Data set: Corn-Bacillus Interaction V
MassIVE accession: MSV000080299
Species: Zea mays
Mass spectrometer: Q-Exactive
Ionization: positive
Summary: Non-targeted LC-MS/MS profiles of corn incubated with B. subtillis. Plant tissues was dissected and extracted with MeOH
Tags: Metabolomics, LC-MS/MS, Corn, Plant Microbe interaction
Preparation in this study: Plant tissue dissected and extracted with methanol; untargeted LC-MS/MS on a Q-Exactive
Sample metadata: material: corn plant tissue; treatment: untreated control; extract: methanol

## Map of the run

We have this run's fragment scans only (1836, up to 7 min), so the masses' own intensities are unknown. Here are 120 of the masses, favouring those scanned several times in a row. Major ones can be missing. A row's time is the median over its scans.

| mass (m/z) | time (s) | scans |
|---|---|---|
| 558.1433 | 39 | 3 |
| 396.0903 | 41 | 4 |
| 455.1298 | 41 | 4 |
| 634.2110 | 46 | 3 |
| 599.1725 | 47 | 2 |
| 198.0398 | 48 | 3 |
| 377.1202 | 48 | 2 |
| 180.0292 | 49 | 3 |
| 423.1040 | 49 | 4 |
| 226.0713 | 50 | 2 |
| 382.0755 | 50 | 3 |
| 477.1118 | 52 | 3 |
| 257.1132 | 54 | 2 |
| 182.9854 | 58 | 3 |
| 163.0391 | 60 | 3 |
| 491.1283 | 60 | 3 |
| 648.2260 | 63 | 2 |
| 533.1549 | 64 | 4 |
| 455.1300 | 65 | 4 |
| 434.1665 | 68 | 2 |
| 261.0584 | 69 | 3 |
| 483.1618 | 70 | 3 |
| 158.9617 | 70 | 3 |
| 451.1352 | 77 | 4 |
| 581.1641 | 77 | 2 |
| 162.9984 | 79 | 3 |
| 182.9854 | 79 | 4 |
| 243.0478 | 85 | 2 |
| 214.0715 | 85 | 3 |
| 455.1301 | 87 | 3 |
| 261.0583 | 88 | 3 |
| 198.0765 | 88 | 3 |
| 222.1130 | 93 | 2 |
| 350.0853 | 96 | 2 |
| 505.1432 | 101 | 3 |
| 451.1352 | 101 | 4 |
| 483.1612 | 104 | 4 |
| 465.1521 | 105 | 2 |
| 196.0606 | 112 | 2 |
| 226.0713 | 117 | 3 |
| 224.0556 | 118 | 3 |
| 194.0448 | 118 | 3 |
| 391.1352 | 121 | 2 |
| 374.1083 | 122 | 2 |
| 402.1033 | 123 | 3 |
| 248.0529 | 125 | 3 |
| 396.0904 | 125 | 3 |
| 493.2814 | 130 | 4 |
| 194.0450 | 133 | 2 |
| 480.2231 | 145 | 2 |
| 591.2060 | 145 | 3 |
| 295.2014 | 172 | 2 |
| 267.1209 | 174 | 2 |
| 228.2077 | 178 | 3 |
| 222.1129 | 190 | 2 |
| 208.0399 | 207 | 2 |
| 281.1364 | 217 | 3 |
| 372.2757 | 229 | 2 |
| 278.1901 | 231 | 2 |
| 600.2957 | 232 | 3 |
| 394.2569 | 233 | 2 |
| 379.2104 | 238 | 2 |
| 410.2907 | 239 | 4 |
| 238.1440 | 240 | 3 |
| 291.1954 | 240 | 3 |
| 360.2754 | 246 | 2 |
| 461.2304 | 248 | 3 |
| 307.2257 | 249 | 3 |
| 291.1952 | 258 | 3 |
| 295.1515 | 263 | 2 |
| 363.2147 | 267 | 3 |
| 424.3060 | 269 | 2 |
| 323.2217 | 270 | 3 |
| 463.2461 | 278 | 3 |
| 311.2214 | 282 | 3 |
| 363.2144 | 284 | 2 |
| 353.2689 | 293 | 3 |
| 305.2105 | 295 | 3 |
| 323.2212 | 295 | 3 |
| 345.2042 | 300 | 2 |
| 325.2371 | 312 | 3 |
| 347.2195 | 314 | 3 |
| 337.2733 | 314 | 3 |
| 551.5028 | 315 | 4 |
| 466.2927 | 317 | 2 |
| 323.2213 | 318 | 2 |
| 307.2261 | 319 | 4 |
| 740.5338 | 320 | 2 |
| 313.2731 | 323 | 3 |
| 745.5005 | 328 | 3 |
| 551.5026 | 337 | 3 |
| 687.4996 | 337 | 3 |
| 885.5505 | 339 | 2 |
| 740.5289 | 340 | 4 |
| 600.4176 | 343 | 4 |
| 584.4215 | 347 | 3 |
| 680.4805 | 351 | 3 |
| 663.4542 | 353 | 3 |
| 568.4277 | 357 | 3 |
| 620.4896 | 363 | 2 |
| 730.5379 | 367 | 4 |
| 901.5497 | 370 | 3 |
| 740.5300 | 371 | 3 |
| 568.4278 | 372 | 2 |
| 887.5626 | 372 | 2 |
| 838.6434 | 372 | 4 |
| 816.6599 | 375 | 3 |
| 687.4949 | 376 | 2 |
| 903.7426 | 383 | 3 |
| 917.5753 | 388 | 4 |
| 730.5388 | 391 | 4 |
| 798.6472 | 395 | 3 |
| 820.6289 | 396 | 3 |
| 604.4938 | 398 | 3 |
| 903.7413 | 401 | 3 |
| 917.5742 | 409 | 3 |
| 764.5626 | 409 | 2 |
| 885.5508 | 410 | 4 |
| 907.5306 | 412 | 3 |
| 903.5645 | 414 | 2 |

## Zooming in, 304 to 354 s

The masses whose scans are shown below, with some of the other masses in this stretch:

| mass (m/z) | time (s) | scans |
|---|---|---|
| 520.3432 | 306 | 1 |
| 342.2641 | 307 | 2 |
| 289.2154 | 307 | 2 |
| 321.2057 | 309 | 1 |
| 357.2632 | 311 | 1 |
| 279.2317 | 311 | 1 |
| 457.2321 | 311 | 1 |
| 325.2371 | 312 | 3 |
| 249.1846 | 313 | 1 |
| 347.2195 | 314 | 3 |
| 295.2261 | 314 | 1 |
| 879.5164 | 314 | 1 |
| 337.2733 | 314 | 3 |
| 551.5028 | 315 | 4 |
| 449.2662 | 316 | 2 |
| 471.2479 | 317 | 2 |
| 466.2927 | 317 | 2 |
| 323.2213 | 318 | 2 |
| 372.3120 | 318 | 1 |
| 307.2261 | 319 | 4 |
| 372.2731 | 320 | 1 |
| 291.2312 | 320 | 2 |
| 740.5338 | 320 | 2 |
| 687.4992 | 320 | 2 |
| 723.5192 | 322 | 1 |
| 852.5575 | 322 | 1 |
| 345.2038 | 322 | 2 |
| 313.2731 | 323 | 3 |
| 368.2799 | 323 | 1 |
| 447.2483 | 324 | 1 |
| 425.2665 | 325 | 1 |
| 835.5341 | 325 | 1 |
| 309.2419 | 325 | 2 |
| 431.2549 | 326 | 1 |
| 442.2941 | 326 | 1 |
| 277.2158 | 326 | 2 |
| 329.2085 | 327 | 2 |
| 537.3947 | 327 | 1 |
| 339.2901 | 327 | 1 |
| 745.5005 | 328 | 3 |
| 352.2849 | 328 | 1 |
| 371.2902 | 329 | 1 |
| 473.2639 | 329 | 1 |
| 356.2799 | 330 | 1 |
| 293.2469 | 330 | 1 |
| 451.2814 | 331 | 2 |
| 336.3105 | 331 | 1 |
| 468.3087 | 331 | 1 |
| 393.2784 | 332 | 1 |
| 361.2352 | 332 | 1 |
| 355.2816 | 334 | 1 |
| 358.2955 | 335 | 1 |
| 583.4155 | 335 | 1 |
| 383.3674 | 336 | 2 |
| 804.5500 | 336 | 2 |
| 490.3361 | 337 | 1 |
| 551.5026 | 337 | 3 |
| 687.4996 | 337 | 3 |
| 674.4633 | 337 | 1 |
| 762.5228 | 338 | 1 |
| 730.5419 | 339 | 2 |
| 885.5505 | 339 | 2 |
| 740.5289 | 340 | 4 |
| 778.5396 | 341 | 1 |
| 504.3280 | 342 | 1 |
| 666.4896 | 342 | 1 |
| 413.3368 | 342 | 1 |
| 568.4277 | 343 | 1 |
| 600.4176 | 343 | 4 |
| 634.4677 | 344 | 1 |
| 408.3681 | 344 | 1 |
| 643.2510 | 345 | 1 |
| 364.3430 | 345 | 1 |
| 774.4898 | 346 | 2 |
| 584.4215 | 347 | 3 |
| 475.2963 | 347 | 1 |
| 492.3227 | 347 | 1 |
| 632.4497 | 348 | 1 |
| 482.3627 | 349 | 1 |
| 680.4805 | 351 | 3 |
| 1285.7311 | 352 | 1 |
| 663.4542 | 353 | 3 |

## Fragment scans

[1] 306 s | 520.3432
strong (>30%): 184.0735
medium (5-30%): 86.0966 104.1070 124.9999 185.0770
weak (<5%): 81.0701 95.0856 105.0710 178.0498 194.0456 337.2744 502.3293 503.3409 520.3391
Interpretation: C26H50NO7P, seen as [M+H]+: LPC 18:2. (lysophosphatidylcholine).
Peak formulas, by exact mass: 86.0966 = C5H12N+; 104.1070 = C5H14NO+; 124.9999 = C2H6O4P+; 184.0735 = C5H15NO4P+; 502.3293 = C26H49NO6P+ (H2O lost); 520.3391 = precursor

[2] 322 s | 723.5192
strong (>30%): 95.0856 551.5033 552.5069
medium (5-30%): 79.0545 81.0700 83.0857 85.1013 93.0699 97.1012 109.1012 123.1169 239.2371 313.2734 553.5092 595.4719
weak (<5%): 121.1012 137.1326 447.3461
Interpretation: Best ion formula, uncertain: C38H76O10P+.
Peak formulas, by exact mass: 79.0545 = C6H7+; 81.0700 = C6H9+; 83.0857 = C6H11+; 85.1013 = C6H13+; 93.0699 = C7H9+; 95.0856 = C7H11+; 97.1012 = C7H13+; 109.1012 = C8H13+; 121.1012 = C9H13+; 123.1169 = C9H15+; 137.1326 = C10H17+; 239.2371 = C16H31O+; 313.2734 = C19H37O3+; 551.5033 = C35H67O4+; 595.4719 = C32H68O7P+

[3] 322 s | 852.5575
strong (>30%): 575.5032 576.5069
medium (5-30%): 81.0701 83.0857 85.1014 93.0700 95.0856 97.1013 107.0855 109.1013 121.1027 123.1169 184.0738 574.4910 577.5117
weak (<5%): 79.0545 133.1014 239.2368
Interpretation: Fragments are those of a phosphatidylinositol. Mass fits PI 34:2, C43H79O13P, as [M+NH4]+.
Peak formulas, by exact mass: 79.0545 = C6H7+; 81.0701 = C6H9+; 83.0857 = C6H11+; 85.1014 = C6H13+; 93.0700 = C7H9+; 95.0856 = C7H11+; 97.1013 = C7H13+; 107.0855 = C8H11+; 109.1013 = C8H13+; 123.1169 = C9H15+; 133.1014 = C10H13+; 239.2368 = C16H31O+; 575.5032 = C37H67O4+

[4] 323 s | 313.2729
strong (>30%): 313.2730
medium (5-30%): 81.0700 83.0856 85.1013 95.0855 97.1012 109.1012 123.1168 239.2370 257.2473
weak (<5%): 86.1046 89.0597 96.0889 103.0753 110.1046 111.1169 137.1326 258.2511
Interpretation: Tentatively the lipid MG 16:0 (C19H38O4, [M+H-H2O]+).
Peak formulas, by exact mass: 81.0700 = C6H9+; 83.0856 = C6H11+; 85.1013 = C6H13+; 95.0855 = C7H11+; 97.1012 = C7H13+; 103.0753 = C5H11O2+; 109.1012 = C8H13+; 111.1169 = C8H15+; 123.1168 = C9H15+; 137.1326 = C10H17+; 239.2370 = C16H31O+ (C3H6O2 lost); 257.2473 = C16H33O2+ (C3H4O lost); 313.2730 = precursor

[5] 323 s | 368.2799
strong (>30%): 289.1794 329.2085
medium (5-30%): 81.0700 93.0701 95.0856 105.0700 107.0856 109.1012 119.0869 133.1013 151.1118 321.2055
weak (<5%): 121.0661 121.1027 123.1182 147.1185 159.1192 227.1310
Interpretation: C21H38NO4+; most likely C21H34O4 as [M+NH4]+. No structure assigned. Some main peaks are unassigned, so the spectrum may be mixed.

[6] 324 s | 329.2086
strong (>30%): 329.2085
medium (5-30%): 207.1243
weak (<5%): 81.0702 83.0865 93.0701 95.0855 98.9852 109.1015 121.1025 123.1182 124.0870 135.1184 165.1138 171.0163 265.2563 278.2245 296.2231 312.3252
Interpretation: By mass alone: 109.1015 C8H13+, 95.0855 C7H11+, 93.0701 C7H9+, 83.0865 C6H11+, 81.0702 C6H9+.

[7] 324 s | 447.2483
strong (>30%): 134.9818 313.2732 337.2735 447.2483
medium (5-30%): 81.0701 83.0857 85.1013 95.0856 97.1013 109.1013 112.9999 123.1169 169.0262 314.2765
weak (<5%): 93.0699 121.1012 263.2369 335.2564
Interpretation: [M+Na]+ of C20H41O7P; a weak lead is CCCCCCCCCCCCCCCC(=O)OCC(O)COP(=O)(O)OC or something close to it. Class: Glycerophospholipids.
Peak formulas, by exact mass: 81.0701 = C6H9+; 83.0857 = C6H11+; 85.1013 = C6H13+; 95.0856 = C7H11+; 97.1013 = C7H13+; 109.1013 = C8H13+; 123.1169 = C9H15+; 134.9818 = CH5NaO4P+; 313.2732 = C19H37O3+; 337.2735 = C19H38NaO3+; 447.2483 = precursor
Candidates for C20H41O7P [M+Na]+, with the chance of each: CCCCCCCCCCCCCCCC(=O)OCC(O)COP(=O)(O)OC, p=41%; CCCCCCCCCCCCCCCC(=O)OC(CO)COP(=O)(O)OC (in silico), p=3%; none of these, p=56%

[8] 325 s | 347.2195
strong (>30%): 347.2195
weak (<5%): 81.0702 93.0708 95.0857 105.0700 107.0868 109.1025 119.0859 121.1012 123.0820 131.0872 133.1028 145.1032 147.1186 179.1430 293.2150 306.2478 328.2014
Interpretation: C19H32NaO4+; most likely C19H32O4 as [M+Na]+. No structure assigned.
Peak formulas, by exact mass: 81.0702 = C6H9+; 93.0708 = C7H9+; 95.0857 = C7H11+; 105.0700 = C8H9+; 107.0868 = C8H11+; 119.0859 = C9H11+; 121.1012 = C9H13+; 179.1430 = C12H19O+; 347.2195 = precursor

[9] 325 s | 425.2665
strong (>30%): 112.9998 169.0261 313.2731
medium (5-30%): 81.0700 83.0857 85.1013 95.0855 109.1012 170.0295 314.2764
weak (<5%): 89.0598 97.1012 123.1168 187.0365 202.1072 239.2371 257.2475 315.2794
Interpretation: Appears at about the same time as scan 7, and together they fit one molecule, C20H41O7P, as [M+Na]+ there and [M+H]+ here. [M+H]+ of C20H41O7P; a weak lead is CCCCCCCCCCCCCCCC(=O)OCC(O)COP(=O)(O)OC or something close to it. Class: Glycerophospholipids.
Peak formulas, by exact mass: 81.0700 = C6H9+; 83.0857 = C6H11+; 85.1013 = C6H13+; 95.0855 = C7H11+; 109.1012 = C8H13+; 112.9998 = CH6O4P+; 123.1168 = C9H15+; 169.0261 = C4H10O5P+; 313.2731 = C19H37O3+

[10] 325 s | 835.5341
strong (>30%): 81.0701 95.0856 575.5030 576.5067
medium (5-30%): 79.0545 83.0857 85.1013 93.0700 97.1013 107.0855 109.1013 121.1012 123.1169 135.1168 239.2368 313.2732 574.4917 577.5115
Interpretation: Comes out with scan 3, and the two masses fit one molecule, C43H79O13P, as [M+NH4]+ there and [M+H]+ here. So this ion is probably C43H80O13P+.
Peak formulas, by exact mass: 79.0545 = C6H7+; 81.0701 = C6H9+; 83.0857 = C6H11+; 85.1013 = C6H13+; 93.0700 = C7H9+; 95.0856 = C7H11+; 97.1013 = C7H13+; 107.0855 = C8H11+; 109.1013 = C8H13+; 121.1012 = C9H13+; 123.1169 = C9H15+; 135.1168 = C10H15+; 239.2368 = C16H31O+; 313.2732 = C19H37O3+; 575.5030 = C37H67O4+

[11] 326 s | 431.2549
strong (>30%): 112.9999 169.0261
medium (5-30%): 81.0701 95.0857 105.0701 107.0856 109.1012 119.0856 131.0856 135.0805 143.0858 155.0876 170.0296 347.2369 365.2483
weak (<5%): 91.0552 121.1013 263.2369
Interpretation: By mass alone: 143.0858 C11H11+, 131.0856 C10H11+, 119.0856 C9H11+, 109.1012 C8H13+, 107.0856 C8H11+, 105.0701 C8H9+, 95.0857 C7H11+, 81.0701 C6H9+. Ranked ion formulas (unconfirmed): C22H40O6P+, score 0.46.

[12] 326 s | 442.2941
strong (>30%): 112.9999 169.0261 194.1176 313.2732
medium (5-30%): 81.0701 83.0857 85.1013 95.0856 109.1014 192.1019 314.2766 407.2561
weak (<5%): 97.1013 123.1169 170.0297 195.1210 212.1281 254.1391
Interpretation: Appears at about the same time as scan 7, and the two masses fit one molecule, C20H41O7P, as [M+Na]+ there and [M+NH4]+ here. So this ion is probably C20H45NO7P+.
Peak formulas, by exact mass: 81.0701 = C6H9+; 83.0857 = C6H11+; 85.1013 = C6H13+; 95.0856 = C7H11+; 109.1014 = C8H13+; 112.9999 = CH6O4P+; 169.0261 = C4H10O5P+; 192.1019 = C11H14NO2+; 194.1176 = C11H16NO2+; 313.2732 = C19H37O3+; 407.2561 = C20H40O6P+ (H2O + NH3 lost)

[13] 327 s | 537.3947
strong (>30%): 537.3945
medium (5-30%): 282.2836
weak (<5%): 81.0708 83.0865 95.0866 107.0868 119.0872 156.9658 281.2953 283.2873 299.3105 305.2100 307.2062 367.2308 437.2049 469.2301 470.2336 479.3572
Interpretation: Best ion formula, uncertain: C30H58NaO4S+. A better scan would help confirm this.

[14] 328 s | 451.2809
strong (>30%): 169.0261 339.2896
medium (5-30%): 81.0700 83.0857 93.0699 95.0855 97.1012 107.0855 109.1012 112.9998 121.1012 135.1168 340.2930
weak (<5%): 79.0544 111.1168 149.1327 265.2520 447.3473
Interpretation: [M+H]+ of C22H43O7P; a weak lead is CCCCCCCCC=CCCCCCCCC(=O)OCC(O)COP(=O)(O)OC or something close to it. Class: Glycerophospholipids.
Peak formulas, by exact mass: 81.0700 = C6H9+; 83.0857 = C6H11+; 93.0699 = C7H9+; 95.0855 = C7H11+; 97.1012 = C7H13+; 107.0855 = C8H11+; 109.1012 = C8H13+; 112.9998 = CH6O4P+; 121.1012 = C9H13+; 135.1168 = C10H15+; 149.1327 = C11H17+; 169.0261 = C4H10O5P+; 339.2896 = C21H39O3+

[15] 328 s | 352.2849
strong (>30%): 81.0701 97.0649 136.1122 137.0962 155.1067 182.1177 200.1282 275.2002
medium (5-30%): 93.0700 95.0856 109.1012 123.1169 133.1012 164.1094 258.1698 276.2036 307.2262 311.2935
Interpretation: Best ion formula, uncertain: C21H38NO3+.
Peak formulas, by exact mass: 81.0701 = C6H9+; 93.0700 = C7H9+; 95.0856 = C7H11+; 97.0649 = C6H9O+; 109.1012 = C8H13+; 123.1169 = C9H15+; 133.1012 = C10H13+; 136.1122 = C9H14N+; 137.0962 = C9H13O+; 155.1067 = C9H15O2+; 182.1177 = C10H16NO2+; 200.1282 = C10H18NO3+; 275.2002 = C18H27O2+; 307.2262 = C19H31O3+ (C2H7N lost)

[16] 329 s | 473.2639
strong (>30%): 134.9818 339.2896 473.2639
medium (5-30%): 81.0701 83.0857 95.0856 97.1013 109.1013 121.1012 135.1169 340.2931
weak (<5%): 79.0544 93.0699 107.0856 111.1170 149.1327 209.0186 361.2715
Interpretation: Appears at about the same time as scan 14, and the two masses fit one molecule, C22H43O7P, as [M+H]+ there and [M+Na]+ here. [M+Na]+ of C22H43O7P; a weak lead is CCCCCCCCC=CCCCCCCCC(=O)OCC(O)COP(=O)(O)OC or something close to it. Class: Glycerophospholipids.
Peak formulas, by exact mass: 81.0701 = C6H9+; 83.0857 = C6H11+; 93.0699 = C7H9+; 95.0856 = C7H11+; 97.1013 = C7H13+; 107.0856 = C8H11+; 109.1013 = C8H13+; 121.1012 = C9H13+; 134.9818 = CH5NaO4P+; 135.1169 = C10H15+; 361.2715 = C21H38NaO3+; 473.2639 = precursor
Candidates for C22H43O7P [M+Na]+, with the chance of each: CCCCCCCCC=CCCCCCCCC(=O)OCC(O)COP(=O)(O)OC, p=36%; CCCCCCCCC=CCCCCCCCC(=O)OC(CO)COP(=O)(O)OC, p=16%; none of these, p=48%

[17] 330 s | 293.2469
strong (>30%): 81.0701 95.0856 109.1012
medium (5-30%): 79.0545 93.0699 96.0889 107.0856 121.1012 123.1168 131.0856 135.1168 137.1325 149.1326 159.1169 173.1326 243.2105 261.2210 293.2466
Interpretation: Tentatively the lipid FA 18:3 methyl ester (C19H32O2, [M+H]+).
Peak formulas, by exact mass: 79.0545 = C6H7+; 81.0701 = C6H9+; 93.0699 = C7H9+; 95.0856 = C7H11+; 107.0856 = C8H11+; 109.1012 = C8H13+; 121.1012 = C9H13+; 123.1168 = C9H15+; 131.0856 = C10H11+; 135.1168 = C10H15+; 137.1325 = C10H17+; 149.1326 = C11H17+; 159.1169 = C12H15+; 243.2105 = C18H27+; 261.2210 = C18H29O+ (CH4O lost); 293.2466 = precursor

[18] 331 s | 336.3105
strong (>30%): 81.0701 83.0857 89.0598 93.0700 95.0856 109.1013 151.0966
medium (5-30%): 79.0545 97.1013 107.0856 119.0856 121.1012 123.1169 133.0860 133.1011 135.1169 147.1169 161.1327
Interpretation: [M+NH4]+ of C18H38O4; probably Triethylene Glycol Monododecyl Ether, CCCCCCCCCCCCOCCOCCOCCO or a near isomer. A better scan would help confirm this.
Peak formulas, by exact mass: 79.0545 = C6H7+; 81.0701 = C6H9+; 83.0857 = C6H11+; 93.0700 = C7H9+; 95.0856 = C7H11+; 97.1013 = C7H13+; 107.0856 = C8H11+; 109.1013 = C8H13+; 119.0856 = C9H11+; 121.1012 = C9H13+; 123.1169 = C9H15+; 133.1011 = C10H13+; 135.1169 = C10H15+; 147.1169 = C11H15+; 151.0966 = C6H15O4+; 161.1327 = C12H17+
Candidates for C18H38O4 [M+NH4]+, with the chance of each: Triethylene Glycol Monododecyl Ether, CCCCCCCCCCCCOCCOCCOCCO, p=46%; none of these, p=54%

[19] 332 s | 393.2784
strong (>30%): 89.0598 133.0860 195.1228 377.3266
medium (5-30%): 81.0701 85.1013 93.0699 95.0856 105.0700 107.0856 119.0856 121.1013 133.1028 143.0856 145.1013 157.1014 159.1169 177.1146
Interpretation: Best ion formula, uncertain: C27H37O2+.
Peak formulas, by exact mass: 81.0701 = C6H9+; 85.1013 = C6H13+; 93.0699 = C7H9+; 95.0856 = C7H11+; 105.0700 = C8H9+; 107.0856 = C8H11+; 119.0856 = C9H11+; 121.1013 = C9H13+; 143.0856 = C11H11+; 145.1013 = C11H13+; 157.1014 = C12H13+; 159.1169 = C12H15+
Candidates for C27H36O2 [M+H]+, with the chance of each: 3-hydroxy-10'-apo-alpha-carotenal, CC(C=CC=O)=CC=CC=C(C)C=CC=C(C)C=CC1C(C)=CC(O)CC1(C)C, p=37%; none of these, p=63%

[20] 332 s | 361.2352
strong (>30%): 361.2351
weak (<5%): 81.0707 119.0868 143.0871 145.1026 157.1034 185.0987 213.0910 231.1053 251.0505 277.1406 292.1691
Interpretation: C20H34NaO4+; most likely C20H34O4 as [M+Na]+. No structure assigned.

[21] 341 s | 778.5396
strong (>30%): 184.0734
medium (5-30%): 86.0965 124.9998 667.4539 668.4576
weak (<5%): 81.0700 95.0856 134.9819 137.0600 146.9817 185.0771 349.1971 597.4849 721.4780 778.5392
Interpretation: C44H77NO8P+; most likely C44H76NO8P as [M+H]+. No structure assigned. Class: Glycerophospholipids.
Peak formulas, by exact mass: 86.0965 = C5H12N+; 124.9998 = C2H6O4P+; 184.0734 = C5H15NO4P+; 778.5392 = precursor

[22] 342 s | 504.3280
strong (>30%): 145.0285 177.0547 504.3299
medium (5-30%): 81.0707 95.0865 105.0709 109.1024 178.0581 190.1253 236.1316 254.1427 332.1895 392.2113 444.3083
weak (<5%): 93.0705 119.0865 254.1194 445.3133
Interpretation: Best ion formula, uncertain: C27H47NNaO6+. A better scan would help confirm this.
Peak formulas, by exact mass: 81.0707 = C6H9+; 95.0865 = C7H11+; 105.0709 = C8H9+; 109.1024 = C8H13+; 145.0285 = C9H5O2+; 177.0547 = C10H9O3+; 254.1194 = C16H16NO2+; 444.3083 = C25H43NNaO4+ (C2H4O2 lost); 504.3299 = precursor

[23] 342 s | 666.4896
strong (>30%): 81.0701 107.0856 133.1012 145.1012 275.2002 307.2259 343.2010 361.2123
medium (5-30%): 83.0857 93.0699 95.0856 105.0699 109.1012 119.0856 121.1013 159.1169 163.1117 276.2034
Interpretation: By mass alone: 159.1169 C12H15+, 145.1012 C11H13+, 133.1012 C10H13+, 121.1013 C9H13+, 119.0856 C9H11+, 109.1012 C8H13+, 107.0856 C8H11+, 105.0699 C8H9+, 95.0856 C7H11+, 93.0699 C7H9+, 83.0857 C6H11+, 81.0701 C6H9+.

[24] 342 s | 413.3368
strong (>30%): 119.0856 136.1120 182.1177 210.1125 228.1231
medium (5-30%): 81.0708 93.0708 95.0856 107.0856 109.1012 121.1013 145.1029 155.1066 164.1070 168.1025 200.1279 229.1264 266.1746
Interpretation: Best ion formula, uncertain: C23H45N2O4+.
Peak formulas, by exact mass: 81.0708 = C6H9+; 93.0708 = C7H9+; 95.0856 = C7H11+; 107.0856 = C8H11+; 109.1012 = C8H13+; 119.0856 = C9H11+; 121.1013 = C9H13+; 136.1120 = C9H14N+; 155.1066 = C9H15O2+; 164.1070 = C10H14NO+; 168.1025 = C9H14NO2+; 182.1177 = C10H16NO2+; 200.1279 = C10H18NO3+; 210.1125 = C11H16NO3+; 228.1231 = C11H18NO4+

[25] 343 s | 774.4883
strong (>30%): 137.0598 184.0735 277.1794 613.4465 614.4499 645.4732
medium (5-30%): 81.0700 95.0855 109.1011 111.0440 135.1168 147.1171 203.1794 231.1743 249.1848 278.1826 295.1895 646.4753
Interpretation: By mass alone: 147.1171 C11H15+, 135.1168 C10H15+, 109.1011 C8H13+, 95.0855 C7H11+, 81.0700 C6H9+.

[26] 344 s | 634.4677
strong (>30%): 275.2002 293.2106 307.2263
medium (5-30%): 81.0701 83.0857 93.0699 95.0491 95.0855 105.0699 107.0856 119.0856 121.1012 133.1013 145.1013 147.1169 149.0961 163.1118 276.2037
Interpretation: Best ion formula, uncertain: C37H64NO7+.
Peak formulas, by exact mass: 81.0701 = C6H9+; 83.0857 = C6H11+; 93.0699 = C7H9+; 95.0491 = C6H7O+; 95.0855 = C7H11+; 105.0699 = C8H9+; 107.0856 = C8H11+; 119.0856 = C9H11+; 121.1012 = C9H13+; 133.1013 = C10H13+; 145.1013 = C11H13+; 147.1169 = C11H15+; 149.0961 = C10H13O+; 163.1118 = C11H15O+; 275.2002 = C18H27O2+; 293.2106 = C18H29O3+; 307.2263 = C19H31O3+

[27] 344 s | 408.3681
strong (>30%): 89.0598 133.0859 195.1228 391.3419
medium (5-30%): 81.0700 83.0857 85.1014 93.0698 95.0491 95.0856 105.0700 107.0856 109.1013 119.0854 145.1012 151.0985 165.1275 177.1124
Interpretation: [M+NH4]+ of C22H46O5; a weak lead is 2-[2-[2-(2-tetradecoxyethoxy)ethoxy]ethoxy]ethanol, CCCCCCCCCCCCCCOCCOCCOCCOCCO or something close to it. Class: Organooxygen compounds.
Peak formulas, by exact mass: 81.0700 = C6H9+; 83.0857 = C6H11+; 85.1014 = C6H13+; 93.0698 = C7H9+; 95.0491 = C6H7O+; 95.0856 = C7H11+; 105.0700 = C8H9+; 107.0856 = C8H11+; 109.1013 = C8H13+; 119.0854 = C9H11+; 145.1012 = C11H13+; 165.1275 = C11H17O+; 195.1228 = C8H19O5+; 391.3419 = C22H47O5+ (NH3 lost)

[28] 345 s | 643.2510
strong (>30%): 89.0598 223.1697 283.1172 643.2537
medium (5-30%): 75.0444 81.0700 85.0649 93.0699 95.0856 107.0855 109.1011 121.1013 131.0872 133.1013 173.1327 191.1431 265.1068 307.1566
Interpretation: By mass alone: 173.1327 C13H17+, 133.1013 C10H13+, 121.1013 C9H13+, 109.1011 C8H13+, 107.0855 C8H11+, 95.0856 C7H11+, 93.0699 C7H9+, 89.0598 C4H9O2+, 81.0700 C6H9+, 75.0444 C3H7O2+.

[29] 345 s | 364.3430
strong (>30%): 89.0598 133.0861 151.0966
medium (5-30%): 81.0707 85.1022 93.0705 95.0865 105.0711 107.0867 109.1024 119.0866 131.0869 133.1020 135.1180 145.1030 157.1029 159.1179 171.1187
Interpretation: Best ion formula, uncertain: C20H46NO4+. A better scan would help confirm this.
Peak formulas, by exact mass: 81.0707 = C6H9+; 85.1022 = C6H13+; 93.0705 = C7H9+; 95.0865 = C7H11+; 107.0867 = C8H11+; 109.1024 = C8H13+; 119.0866 = C9H11+; 133.1020 = C10H13+; 135.1180 = C10H15+; 151.0966 = C6H15O4+
Candidates for C20H42O4 [M+NH4]+, with the chance of each: 2-[2-(2-tetradecoxyethoxy)ethoxy]ethanol, CCCCCCCCCCCCCCOCCOCCOCCO, p=28%; 2-[2-(2-tetradecan-2-yloxyethoxy)ethoxy]ethanol, CCCCCCCCCCCCC(C)OCCOCCOCCO, p=4%; none of these, p=68%

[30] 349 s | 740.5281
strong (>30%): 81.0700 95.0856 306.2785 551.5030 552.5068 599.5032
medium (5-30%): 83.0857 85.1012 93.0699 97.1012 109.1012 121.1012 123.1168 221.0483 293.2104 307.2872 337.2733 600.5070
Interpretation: C41H75NO8P+; most likely C41H74NO8P as [M+H]+. No structure assigned. Class: Glycerophospholipids. A better scan would help confirm this.
Peak formulas, by exact mass: 81.0700 = C6H9+; 83.0857 = C6H11+; 85.1012 = C6H13+; 93.0699 = C7H9+; 95.0856 = C7H11+; 97.1012 = C7H13+; 109.1012 = C8H13+; 121.1012 = C9H13+; 123.1168 = C9H15+; 293.2104 = C18H29O3+; 306.2785 = C20H36NO+; 337.2733 = C21H37O3+; 551.5030 = C35H67O4+; 599.5032 = C39H67O4+

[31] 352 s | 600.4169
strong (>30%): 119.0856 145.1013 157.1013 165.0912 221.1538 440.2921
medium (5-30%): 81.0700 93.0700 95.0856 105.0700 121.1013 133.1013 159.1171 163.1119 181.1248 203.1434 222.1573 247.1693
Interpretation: Best ion formula, uncertain: C40H55O4+. The selected precursor is its M+1 isotope peak.

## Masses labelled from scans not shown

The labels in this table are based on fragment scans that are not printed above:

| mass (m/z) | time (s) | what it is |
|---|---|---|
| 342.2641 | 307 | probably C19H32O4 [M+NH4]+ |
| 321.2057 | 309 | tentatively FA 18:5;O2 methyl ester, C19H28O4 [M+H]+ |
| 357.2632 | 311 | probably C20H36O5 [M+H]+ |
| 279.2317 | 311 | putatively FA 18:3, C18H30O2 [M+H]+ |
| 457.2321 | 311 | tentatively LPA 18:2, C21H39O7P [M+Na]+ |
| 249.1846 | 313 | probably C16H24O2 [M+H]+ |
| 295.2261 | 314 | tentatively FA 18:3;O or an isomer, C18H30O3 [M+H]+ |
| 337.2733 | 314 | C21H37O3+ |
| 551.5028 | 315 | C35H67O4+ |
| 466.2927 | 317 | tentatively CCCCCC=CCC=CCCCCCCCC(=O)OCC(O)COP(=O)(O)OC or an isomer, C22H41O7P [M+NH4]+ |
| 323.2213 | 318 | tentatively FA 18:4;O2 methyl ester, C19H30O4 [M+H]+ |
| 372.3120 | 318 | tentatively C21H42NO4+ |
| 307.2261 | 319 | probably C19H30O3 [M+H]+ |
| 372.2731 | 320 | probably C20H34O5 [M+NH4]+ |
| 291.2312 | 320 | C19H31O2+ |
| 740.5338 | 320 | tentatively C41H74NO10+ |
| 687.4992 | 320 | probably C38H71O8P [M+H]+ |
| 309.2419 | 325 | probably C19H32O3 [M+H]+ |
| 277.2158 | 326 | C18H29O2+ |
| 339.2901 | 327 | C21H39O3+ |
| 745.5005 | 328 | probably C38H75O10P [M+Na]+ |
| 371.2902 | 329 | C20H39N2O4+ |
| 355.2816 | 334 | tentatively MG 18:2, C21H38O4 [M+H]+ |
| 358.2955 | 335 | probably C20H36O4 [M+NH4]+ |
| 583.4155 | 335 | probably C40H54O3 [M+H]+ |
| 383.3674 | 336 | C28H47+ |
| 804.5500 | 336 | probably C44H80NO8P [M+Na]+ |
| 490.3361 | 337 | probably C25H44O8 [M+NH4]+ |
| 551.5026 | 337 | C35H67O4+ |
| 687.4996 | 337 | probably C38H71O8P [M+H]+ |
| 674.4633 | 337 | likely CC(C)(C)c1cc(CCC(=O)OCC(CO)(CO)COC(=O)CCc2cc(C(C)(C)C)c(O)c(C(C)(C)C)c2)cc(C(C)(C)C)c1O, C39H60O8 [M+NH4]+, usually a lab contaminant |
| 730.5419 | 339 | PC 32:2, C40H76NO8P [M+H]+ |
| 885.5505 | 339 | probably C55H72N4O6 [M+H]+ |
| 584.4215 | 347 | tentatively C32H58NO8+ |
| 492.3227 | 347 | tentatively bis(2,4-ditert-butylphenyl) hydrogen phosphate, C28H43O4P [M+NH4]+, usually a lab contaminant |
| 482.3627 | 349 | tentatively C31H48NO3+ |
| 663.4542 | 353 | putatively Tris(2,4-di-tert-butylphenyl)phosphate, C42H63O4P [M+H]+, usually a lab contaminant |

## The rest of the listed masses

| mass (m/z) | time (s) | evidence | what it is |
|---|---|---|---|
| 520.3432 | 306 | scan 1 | putatively LPC 18:2, C26H50NO7P [M+H]+ |
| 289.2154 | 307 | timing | probably [M+H-2H2O]+ of the molecule that gives 342.2641 (C19H32O4) |
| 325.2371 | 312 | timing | probably [M+H]+ of the molecule that gives 347.2195 (C19H32O4) |
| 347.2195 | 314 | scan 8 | probably C19H32O4 [M+Na]+ |
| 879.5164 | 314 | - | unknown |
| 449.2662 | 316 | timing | probably [M+H]+ of the molecule that gives 466.2927 (tentatively CCCCCC=CCC=CCCCCCCCC(=O)OCC(O)COP(=O)(O)OC or an isomer) |
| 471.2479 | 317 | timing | probably [M+Na]+ of the molecule that gives 466.2927 (tentatively CCCCCC=CCC=CCCCCCCCC(=O)OCC(O)COP(=O)(O)OC or an isomer) |
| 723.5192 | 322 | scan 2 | tentatively C38H76O10P+ |
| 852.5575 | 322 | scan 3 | PI 34:2, C43H79O13P [M+NH4]+ |
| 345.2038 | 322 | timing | probably [M+Na]+ of the molecule that gives 323.2213 (tentatively FA 18:4;O2 methyl ester) |
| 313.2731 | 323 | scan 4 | tentatively MG 16:0, C19H38O4 [M+H-H2O]+ |
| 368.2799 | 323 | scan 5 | probably C21H34O4 [M+NH4]+ (the spectrum may be mixed) |
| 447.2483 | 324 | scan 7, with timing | probably [M+Na]+ of the molecule that gives 425.2665 (tentatively CCCCCCCCCCCCCCCC(=O)OCC(O)COP(=O)(O)OC or an isomer) |
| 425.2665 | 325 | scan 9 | tentatively CCCCCCCCCCCCCCCC(=O)OCC(O)COP(=O)(O)OC or an isomer, C20H41O7P [M+H]+ |
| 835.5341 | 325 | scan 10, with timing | probably [M+H]+ of the molecule that gives 852.5575 (PI 34:2) |
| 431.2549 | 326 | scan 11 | unknown |
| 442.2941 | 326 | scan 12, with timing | probably [M+NH4]+ of the molecule that gives 425.2665 (tentatively CCCCCCCCCCCCCCCC(=O)OCC(O)COP(=O)(O)OC or an isomer) |
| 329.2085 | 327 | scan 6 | unknown |
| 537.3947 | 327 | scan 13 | tentatively C30H58NaO4S+ |
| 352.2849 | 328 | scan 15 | tentatively C21H38NO3+ |
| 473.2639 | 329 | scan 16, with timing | probably [M+Na]+ of the molecule that gives 451.2814 (tentatively CCCCCCCCC=CCCCCCCCC(=O)OCC(O)COP(=O)(O)OC or an isomer) |
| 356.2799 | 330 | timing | probably [M+NH4]+ of the molecule that gives 361.2352 (C20H34O4) |
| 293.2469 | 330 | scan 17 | tentatively FA 18:3 methyl ester, C19H32O2 [M+H]+ |
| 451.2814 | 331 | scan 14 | tentatively CCCCCCCCC=CCCCCCCCC(=O)OCC(O)COP(=O)(O)OC or an isomer, C22H43O7P [M+H]+ |
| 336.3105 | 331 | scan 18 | likely Triethylene Glycol Monododecyl Ether or an isomer, C18H38O4 [M+NH4]+, usually a lab contaminant |
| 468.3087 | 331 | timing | probably [M+NH4]+ of the molecule that gives 451.2814 (tentatively CCCCCCCCC=CCCCCCCCC(=O)OCC(O)COP(=O)(O)OC or an isomer) |
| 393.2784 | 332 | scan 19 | tentatively C27H37O2+ |
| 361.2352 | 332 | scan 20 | probably C20H34O4 [M+Na]+ |
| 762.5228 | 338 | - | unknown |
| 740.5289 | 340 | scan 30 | probably C41H74NO8P [M+H]+ |
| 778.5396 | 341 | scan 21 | probably C44H76NO8P [M+H]+ |
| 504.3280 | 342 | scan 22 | tentatively C27H47NNaO6+ |
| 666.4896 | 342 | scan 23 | unknown |
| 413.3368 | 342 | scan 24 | tentatively C23H45N2O4+ |
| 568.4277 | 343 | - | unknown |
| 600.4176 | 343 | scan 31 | perhaps an isotope peak of C40H55O4+ |
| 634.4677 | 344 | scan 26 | tentatively C37H64NO7+ |
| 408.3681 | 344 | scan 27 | tentatively 2-[2-[2-(2-tetradecoxyethoxy)ethoxy]ethoxy]ethanol or an isomer, C22H46O5 [M+NH4]+, usually a lab contaminant |
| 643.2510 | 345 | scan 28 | unknown |
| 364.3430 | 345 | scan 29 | tentatively C20H46NO4+ |
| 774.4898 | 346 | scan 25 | unknown |
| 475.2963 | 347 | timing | probably [M+H]+ of the molecule that gives 492.3227 (C28H43O4P), usually a lab contaminant |
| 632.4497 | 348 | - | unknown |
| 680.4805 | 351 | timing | probably [M+NH4]+ of the molecule that gives 663.4542 (putatively Tris(2,4-di-tert-butylphenyl)phosphate), usually a lab contaminant |
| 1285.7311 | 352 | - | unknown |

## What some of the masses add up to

- At 307 s, 2 masses probably come from one molecule, C19H32O4: 342.2641 [M+NH4]+ and 289.2154 [M+H-2H2O]+.
- At 314 s, 2 masses probably come from one molecule, C19H32O4: 347.2195 [M+Na]+ and 325.2371 [M+H]+.
- At 317 s, 3 masses probably come from one molecule, tentatively CCCCCC=CCC=CCCCCCCCC(=O)OCC(O)COP(=O)(O)OC or an isomer (C22H41O7P): 466.2927 [M+NH4]+, 449.2662 [M+H]+ and 471.2479 [M+Na]+.
- At 318 s, 2 masses probably come from one molecule, tentatively FA 18:4;O2 methyl ester (C19H30O4): 323.2213 [M+H]+ and 345.2038 [M+Na]+.
- At 322 s, 2 masses probably come from one molecule, PI 34:2 (C43H79O13P): 852.5575 [M+NH4]+ and 835.5341 [M+H]+.
- At 325 s, 3 masses probably come from one molecule, tentatively CCCCCCCCCCCCCCCC(=O)OCC(O)COP(=O)(O)OC or an isomer (C20H41O7P): 425.2665 [M+H]+, 447.2483 [M+Na]+ and 442.2941 [M+NH4]+.
- At 331 s, 3 masses probably come from one molecule, tentatively CCCCCCCCC=CCCCCCCCC(=O)OCC(O)COP(=O)(O)OC or an isomer (C22H43O7P): 451.2814 [M+H]+, 473.2639 [M+Na]+ and 468.3087 [M+NH4]+.
- At 332 s, 2 masses probably come from one molecule, C20H34O4: 361.2352 [M+Na]+ and 356.2799 [M+NH4]+.
- At 347 s, 2 masses probably come from one molecule, tentatively bis(2,4-ditert-butylphenyl) hydrogen phosphate (C28H43O4P), usually a lab contaminant: 492.3227 [M+NH4]+ and 475.2963 [M+H]+.
- At 353 s, 2 masses probably come from one molecule, putatively Tris(2,4-di-tert-butylphenyl)phosphate (C42H63O4P), usually a lab contaminant: 663.4542 [M+H]+ and 680.4805 [M+NH4]+.